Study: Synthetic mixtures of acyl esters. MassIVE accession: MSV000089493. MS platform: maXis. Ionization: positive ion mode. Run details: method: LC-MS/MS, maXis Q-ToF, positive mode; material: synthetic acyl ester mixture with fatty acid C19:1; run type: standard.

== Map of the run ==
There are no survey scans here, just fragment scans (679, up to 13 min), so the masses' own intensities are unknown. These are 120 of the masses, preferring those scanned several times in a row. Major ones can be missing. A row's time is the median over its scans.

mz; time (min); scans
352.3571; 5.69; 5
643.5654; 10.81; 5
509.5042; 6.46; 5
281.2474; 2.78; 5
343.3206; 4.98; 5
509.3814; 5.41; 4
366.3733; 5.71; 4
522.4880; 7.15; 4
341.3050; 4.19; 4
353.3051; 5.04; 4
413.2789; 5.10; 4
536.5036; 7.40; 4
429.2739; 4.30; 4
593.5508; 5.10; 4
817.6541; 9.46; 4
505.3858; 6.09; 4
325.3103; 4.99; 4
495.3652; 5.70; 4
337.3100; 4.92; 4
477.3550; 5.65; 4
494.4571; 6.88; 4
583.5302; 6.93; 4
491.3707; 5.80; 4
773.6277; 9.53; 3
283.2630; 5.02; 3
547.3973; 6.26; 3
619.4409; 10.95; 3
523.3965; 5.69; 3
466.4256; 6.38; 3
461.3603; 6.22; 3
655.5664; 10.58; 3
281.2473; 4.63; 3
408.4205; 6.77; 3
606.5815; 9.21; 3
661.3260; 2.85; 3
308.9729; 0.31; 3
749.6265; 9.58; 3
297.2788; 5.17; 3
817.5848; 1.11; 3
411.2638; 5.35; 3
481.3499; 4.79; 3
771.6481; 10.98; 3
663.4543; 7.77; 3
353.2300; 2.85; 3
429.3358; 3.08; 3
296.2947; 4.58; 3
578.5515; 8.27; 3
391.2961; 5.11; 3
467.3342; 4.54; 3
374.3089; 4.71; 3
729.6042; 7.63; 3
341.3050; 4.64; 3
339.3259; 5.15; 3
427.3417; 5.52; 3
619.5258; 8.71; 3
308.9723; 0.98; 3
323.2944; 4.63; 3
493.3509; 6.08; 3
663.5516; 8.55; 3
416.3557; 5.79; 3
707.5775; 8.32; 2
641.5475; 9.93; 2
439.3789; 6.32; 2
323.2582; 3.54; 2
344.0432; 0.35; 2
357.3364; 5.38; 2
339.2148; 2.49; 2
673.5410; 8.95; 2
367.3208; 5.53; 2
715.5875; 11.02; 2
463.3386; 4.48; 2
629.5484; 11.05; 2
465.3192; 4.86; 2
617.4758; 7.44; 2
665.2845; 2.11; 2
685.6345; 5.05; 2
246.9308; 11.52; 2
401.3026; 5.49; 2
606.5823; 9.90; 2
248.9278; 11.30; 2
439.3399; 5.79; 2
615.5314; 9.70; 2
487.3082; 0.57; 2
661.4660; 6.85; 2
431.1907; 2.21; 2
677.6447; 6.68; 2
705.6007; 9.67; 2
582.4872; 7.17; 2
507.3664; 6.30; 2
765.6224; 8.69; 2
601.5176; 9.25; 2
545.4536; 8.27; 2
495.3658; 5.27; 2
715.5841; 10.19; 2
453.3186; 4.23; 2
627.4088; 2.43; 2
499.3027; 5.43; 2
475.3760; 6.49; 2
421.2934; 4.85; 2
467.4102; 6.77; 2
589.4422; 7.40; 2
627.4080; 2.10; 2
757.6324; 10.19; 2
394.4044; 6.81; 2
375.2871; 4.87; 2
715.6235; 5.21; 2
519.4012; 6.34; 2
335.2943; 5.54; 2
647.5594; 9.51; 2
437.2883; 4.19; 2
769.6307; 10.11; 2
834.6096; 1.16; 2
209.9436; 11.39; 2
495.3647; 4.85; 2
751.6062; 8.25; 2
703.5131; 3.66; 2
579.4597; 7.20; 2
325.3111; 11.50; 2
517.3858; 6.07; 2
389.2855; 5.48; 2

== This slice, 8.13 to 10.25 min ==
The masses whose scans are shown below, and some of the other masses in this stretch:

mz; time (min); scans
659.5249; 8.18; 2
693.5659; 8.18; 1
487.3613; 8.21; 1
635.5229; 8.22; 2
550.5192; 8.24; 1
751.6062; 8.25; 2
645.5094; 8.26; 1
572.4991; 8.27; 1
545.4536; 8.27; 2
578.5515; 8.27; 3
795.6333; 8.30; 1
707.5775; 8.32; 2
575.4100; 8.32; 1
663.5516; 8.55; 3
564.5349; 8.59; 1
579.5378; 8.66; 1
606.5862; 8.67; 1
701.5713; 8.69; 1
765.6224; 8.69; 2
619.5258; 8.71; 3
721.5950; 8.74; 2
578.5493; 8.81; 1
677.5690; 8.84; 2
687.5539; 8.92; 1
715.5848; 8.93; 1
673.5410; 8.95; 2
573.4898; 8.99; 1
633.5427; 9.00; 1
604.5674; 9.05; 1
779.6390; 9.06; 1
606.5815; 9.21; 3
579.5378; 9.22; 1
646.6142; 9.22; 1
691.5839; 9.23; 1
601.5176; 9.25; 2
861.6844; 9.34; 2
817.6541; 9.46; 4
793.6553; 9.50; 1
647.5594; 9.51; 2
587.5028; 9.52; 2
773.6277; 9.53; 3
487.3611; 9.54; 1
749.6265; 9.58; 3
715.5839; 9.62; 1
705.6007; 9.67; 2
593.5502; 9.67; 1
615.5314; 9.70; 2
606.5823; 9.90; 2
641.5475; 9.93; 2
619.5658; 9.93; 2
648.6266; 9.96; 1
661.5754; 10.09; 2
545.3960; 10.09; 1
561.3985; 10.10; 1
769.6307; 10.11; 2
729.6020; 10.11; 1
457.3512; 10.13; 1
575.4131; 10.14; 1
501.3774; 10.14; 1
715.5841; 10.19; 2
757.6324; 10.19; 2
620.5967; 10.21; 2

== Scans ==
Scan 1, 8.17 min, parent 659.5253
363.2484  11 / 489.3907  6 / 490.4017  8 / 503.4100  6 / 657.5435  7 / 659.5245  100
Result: Ion formula probably C41H71O6+. Confidence 0.54.
Peak assignments:
m/z 659.5245 C41H71O6+ precursor
m/z 503.4100 C32H55O4+
m/z 490.4017 C31H54O4+•
m/z 489.3907 C31H53O4+

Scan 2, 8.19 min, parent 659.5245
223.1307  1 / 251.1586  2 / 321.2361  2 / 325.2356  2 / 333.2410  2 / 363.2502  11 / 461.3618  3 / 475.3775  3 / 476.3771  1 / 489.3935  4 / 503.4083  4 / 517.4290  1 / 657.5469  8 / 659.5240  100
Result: Ion formula probably C39H72NaO6+. This scan alone may not settle the call. Confidence 0.73.
Peak assignments:
m/z 659.5240 C39H72NaO6+ precursor
m/z 489.3935 C31H53O4+
m/z 475.3775 C30H51O4+
m/z 461.3618 C29H49O4+
m/z 363.2502 C20H36NaO4+
m/z 223.1307 C11H20NaO3+

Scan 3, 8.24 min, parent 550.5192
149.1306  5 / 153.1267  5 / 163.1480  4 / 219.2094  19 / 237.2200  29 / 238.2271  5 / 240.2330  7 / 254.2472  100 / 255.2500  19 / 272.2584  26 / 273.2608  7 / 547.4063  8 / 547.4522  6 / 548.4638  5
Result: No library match. Tentative formulas, best first: C35H68NO3+, score 0.73. If right, neutral C35H67NO3, [M+H]+. Under C35H68NO3+: fragment formulas: 272.2584 C16H34NO2+, 254.2472 C16H32NO+, 237.2200 C16H29O+, 219.2094 C16H27+, 163.1480 C12H19+, 153.1267 C10H17O+.

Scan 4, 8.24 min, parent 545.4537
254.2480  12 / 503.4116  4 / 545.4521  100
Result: Ion formula probably C33H62NaO4+. This ion alone may not settle the call.

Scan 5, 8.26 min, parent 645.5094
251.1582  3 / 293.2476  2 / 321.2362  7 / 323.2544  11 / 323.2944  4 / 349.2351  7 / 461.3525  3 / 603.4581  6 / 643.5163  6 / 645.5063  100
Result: Ion formula probably C40H69O6+. This scan alone may not settle the call.

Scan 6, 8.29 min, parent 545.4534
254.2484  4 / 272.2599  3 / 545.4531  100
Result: Ion formula probably C33H62NaO4+. This ion alone may not settle the call.

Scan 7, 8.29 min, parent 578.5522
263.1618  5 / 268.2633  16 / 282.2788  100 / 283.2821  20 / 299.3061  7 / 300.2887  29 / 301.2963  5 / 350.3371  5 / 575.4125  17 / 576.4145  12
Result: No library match. Tentative formulas, best first: C37H72NO3+, score 0.66. If right, neutral C37H71NO3, [M+H]+. Under C37H72NO3+: assigned product ions: 300.2887 C18H38NO2+, 282.2788 C18H36NO+, 268.2633 C17H34NO+.

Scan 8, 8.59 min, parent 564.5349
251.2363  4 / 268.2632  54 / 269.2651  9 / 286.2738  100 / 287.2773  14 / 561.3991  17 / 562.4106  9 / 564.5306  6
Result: The ion is C36H70NO3+. Confidence 0.98. Likely class: Sphingolipids.
Peak assignments:
m/z 564.5306 C36H70NO3+ precursor
m/z 286.2738 C17H36NO2+
m/z 268.2632 C17H34NO+
m/z 251.2363 C17H31O+

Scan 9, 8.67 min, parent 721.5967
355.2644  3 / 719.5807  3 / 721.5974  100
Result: Ion formula probably C42H82NaO7+. This ion alone may not settle the call.

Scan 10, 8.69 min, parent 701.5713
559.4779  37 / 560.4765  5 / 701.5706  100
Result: Ion formula probably C44H77O6+. This scan alone may not settle the call.

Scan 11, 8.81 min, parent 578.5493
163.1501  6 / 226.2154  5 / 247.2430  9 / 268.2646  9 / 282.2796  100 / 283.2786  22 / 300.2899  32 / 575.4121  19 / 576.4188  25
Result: Ion formula probably C37H72NO3+. This scan alone may not settle the call. Confidence 0.74.
Peak assignments:
m/z 300.2899 C18H38NO2+
m/z 282.2796 C18H36NO+
m/z 226.2154 C14H28NO+

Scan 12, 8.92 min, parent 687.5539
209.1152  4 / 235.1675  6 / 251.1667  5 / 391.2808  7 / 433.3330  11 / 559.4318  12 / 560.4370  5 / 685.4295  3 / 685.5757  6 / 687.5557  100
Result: Ion formula probably C41H76NaO6+.

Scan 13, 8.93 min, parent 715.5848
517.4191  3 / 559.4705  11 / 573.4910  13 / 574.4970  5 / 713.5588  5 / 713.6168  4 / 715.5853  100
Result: Ion formula probably C43H80NaO6+. This scan alone may not settle the call.

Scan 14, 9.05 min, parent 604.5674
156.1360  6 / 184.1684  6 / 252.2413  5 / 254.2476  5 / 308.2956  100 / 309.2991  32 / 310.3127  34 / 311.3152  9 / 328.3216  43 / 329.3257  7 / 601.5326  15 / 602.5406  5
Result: Ion formula probably C39H74NO3+. Confidence 0.79.
Peak assignments:
m/z 328.3216 C20H42NO2+
m/z 308.2956 C20H38NO+
m/z 254.2476 C16H32NO+
m/z 184.1684 C11H22NO+

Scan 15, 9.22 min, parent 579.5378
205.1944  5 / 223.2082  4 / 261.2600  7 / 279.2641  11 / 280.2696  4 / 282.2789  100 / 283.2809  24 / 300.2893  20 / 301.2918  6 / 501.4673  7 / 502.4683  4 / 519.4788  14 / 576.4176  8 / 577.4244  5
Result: Ion formula probably C37H71O4+. This scan alone may not settle the call. Much of the strong signal is not assigned to this ion.

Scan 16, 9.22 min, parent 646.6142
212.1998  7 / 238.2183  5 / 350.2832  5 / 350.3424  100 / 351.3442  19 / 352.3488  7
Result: Ion formula probably C42H80NO3+. Confidence 0.70.
Peak assignments:
m/z 350.3424 C23H44NO+
m/z 212.1998 C13H26NO+

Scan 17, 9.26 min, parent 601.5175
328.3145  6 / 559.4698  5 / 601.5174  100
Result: The ion is C37H70NaO4+. This ion alone may not settle the call.

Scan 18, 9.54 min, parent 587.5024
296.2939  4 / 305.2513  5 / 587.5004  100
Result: The ion is C36H68NaO4+. This scan alone may not settle the call.

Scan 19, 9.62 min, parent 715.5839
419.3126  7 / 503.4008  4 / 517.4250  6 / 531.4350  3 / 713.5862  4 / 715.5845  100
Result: Ion formula probably C43H80NaO6+. Confidence 0.62.
Peak assignments:
m/z 715.5845 C43H80NaO6+ precursor
m/z 531.4350 C32H60NaO4+
m/z 517.4250 C33H57O4+
m/z 419.3126 C24H44NaO4+

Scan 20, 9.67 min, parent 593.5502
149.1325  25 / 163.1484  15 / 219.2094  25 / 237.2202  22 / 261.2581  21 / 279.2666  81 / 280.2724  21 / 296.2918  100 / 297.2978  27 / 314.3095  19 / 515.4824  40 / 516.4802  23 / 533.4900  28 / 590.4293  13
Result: The ion is C38H73O4+. Confidence 0.96. Likely class: Fatty Acyls.
Peak assignments:
m/z 533.4900 C35H65O3+ (loss of C3H8O)
m/z 515.4824 C35H63O2+
m/z 279.2666 C19H35O+
m/z 261.2581 C19H33+
m/z 237.2202 C16H29O+
m/z 219.2094 C16H27+
m/z 163.1484 C12H19+

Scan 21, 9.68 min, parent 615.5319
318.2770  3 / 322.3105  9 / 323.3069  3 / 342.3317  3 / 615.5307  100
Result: The ion is C38H72NaO4+. This ion alone may not settle the call.

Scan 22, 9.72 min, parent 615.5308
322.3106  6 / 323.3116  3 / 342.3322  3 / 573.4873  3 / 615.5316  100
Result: The ion is C38H72NaO4+. This ion alone may not settle the call.

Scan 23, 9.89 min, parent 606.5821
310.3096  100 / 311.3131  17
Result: Ion formula probably C39H76NO3+. Confidence 0.84. Likely class: Sphingolipids.
Peak assignments:
m/z 310.3096 C20H40NO+

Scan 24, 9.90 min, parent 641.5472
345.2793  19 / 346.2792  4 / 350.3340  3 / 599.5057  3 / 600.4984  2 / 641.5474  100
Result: [M+Na]+ of C40H74O4; a weak lead is Ricinoleic acid-C22:1, CCCCCCCCC=CCCCCCCCCCCCC(=O)OC(CC=CCCCCCCCC(=O)O)CCCCCC or something close to it. Confidence 0.59. Likely class: Fatty Acyls. This ion alone may not settle the call.
Peak assignments:
m/z 641.5474 C40H74NaO4+ precursor
m/z 345.2793 C23H37O2+

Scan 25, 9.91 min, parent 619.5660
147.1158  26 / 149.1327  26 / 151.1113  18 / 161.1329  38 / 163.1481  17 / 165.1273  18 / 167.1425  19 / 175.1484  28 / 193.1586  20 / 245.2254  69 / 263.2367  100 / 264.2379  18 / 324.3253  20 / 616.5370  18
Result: Comes out with scan 24, and the two masses fit one molecule, C40H74O4, as [M+Na]+ there and [M+H]+ here. That would make the ion C40H75O4+.
Peak assignments:
m/z 263.2367 C18H31O+
m/z 245.2254 C18H29+
m/z 175.1484 C13H19+
m/z 165.1273 C11H17O+
m/z 163.1481 C12H19+
m/z 161.1329 C12H17+
m/z 151.1113 C10H15O+
m/z 147.1158 C11H15+

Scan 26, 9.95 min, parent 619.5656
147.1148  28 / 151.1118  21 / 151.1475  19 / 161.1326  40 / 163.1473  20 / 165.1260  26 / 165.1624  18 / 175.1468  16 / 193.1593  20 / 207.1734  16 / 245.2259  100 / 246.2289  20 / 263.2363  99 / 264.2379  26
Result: Appears at about the same time as scan 24, and the two masses fit one molecule, C40H74O4, as [M+Na]+ there and [M+H]+ here. The ion is then C40H75O4+.
Peak assignments:
m/z 263.2363 C18H31O+
m/z 245.2259 C18H29+
m/z 175.1468 C13H19+
m/z 163.1473 C12H19+
m/z 161.1326 C12H17+
m/z 151.1475 C11H19+
m/z 151.1118 C10H15O+

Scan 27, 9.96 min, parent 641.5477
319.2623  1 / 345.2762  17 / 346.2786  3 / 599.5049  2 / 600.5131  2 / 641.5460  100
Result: [M+Na]+ of C40H74O4; a weak lead is Ricinoleic acid-C22:1, CCCCCCCCC=CCCCCCCCCCCCC(=O)OC(CC=CCCCCCCCC(=O)O)CCCCCC or something close to it. Confidence 0.59. Likely class: Fatty Acyls. This ion alone may not settle the call.
Peak assignments:
m/z 641.5460 C40H74NaO4+ precursor
m/z 345.2762 C21H38NaO2+
m/z 319.2623 C21H35O2+

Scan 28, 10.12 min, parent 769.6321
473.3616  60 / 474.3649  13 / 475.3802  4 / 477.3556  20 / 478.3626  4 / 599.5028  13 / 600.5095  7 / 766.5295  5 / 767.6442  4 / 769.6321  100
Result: Ion formula probably C49H85O6+.
Peak assignments:
m/z 769.6321 C49H85O6+ precursor
m/z 600.5095 C39H68O4+•
m/z 599.5028 C39H67O4+
m/z 477.3556 C29H49O5+
m/z 473.3616 C30H49O4+

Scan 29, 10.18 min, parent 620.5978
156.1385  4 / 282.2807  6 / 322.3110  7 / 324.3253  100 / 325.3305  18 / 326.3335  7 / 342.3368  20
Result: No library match. Tentative formulas, best first: C40H78NO3+, score 0.80. If right, neutral C40H77NO3, [M+H]+. Under C40H78NO3+: assigned product ions: 342.3368 C21H44NO2+, 324.3253 C21H42NO+, 322.3110 C21H40NO+, 156.1385 C9H18NO+.

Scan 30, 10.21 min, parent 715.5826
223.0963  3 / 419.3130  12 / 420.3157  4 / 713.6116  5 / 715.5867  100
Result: Ion formula probably C43H80NaO6+.
Peak assignments:
m/z 715.5867 C43H80NaO6+ precursor
m/z 223.0963 C12H15O4+

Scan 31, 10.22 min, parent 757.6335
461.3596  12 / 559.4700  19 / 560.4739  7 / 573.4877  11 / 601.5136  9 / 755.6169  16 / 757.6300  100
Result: Likely formula C46H86O6 ([M+Na]+, ion C46H86NaO6+). Confidence 0.80. Likely class: Glycerolipids.
Peak assignments:
m/z 757.6300 C46H86NaO6+ precursor
m/z 601.5136 C37H70NaO4+
m/z 573.4877 C37H65O4+

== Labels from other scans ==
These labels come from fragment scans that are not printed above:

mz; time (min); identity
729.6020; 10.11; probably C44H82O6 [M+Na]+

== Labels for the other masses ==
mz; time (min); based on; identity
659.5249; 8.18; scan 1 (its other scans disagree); tentatively C41H71O6+
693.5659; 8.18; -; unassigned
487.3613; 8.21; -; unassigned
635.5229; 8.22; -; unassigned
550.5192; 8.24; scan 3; unassigned
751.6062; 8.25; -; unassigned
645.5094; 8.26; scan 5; tentatively C40H69O6+
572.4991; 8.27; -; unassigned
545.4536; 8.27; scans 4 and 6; tentatively C33H62NaO4+
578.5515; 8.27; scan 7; unassigned
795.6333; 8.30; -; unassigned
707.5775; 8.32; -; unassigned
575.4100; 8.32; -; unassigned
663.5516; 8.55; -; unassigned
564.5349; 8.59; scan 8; C36H70NO3+
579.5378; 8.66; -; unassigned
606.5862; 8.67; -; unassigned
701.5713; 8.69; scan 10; tentatively C44H77O6+
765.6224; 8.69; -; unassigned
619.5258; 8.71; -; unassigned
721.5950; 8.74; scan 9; tentatively C42H82NaO7+
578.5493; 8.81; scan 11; tentatively C37H72NO3+
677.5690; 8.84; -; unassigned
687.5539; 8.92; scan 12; tentatively C41H76NaO6+
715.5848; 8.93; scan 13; tentatively C43H80NaO6+
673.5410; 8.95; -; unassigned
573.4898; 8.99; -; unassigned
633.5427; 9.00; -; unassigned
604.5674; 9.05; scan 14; tentatively C39H74NO3+
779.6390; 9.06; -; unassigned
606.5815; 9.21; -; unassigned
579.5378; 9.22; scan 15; tentatively C37H71O4+ (the spectrum may be mixed)
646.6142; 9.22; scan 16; tentatively C42H80NO3+
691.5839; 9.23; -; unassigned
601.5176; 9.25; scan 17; probably C37H70NaO4+
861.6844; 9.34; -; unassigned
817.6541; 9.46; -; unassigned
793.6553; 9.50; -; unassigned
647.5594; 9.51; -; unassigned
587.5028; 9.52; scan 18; probably C36H68NaO4+
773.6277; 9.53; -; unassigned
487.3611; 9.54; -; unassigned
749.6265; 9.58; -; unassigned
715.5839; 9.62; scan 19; tentatively C43H80NaO6+
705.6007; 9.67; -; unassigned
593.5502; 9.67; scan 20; C38H73O4+
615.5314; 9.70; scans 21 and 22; probably C38H72NaO4+
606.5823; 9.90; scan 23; tentatively C39H76NO3+
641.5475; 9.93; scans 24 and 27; tentatively Ricinoleic acid-C22:1 or an isomer, C40H74O4 [M+Na]+
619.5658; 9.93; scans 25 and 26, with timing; probably [M+H]+ of the molecule that gives 641.5475 (tentatively Ricinoleic acid-C22:1 or an isomer)
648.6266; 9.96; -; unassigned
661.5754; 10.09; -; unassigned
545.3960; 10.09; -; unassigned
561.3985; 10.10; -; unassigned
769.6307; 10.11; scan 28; tentatively C49H85O6+
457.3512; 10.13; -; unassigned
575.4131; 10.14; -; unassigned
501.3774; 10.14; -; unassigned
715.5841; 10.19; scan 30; tentatively C43H80NaO6+
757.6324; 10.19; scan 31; probably C46H86O6 [M+Na]+
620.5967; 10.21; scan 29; unassigned

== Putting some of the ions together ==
- At 9.93 min, 2 masses probably come from one molecule, tentatively Ricinoleic acid-C22:1 or an isomer (C40H74O4): 641.5475 [M+Na]+ and 619.5658 [M+H]+.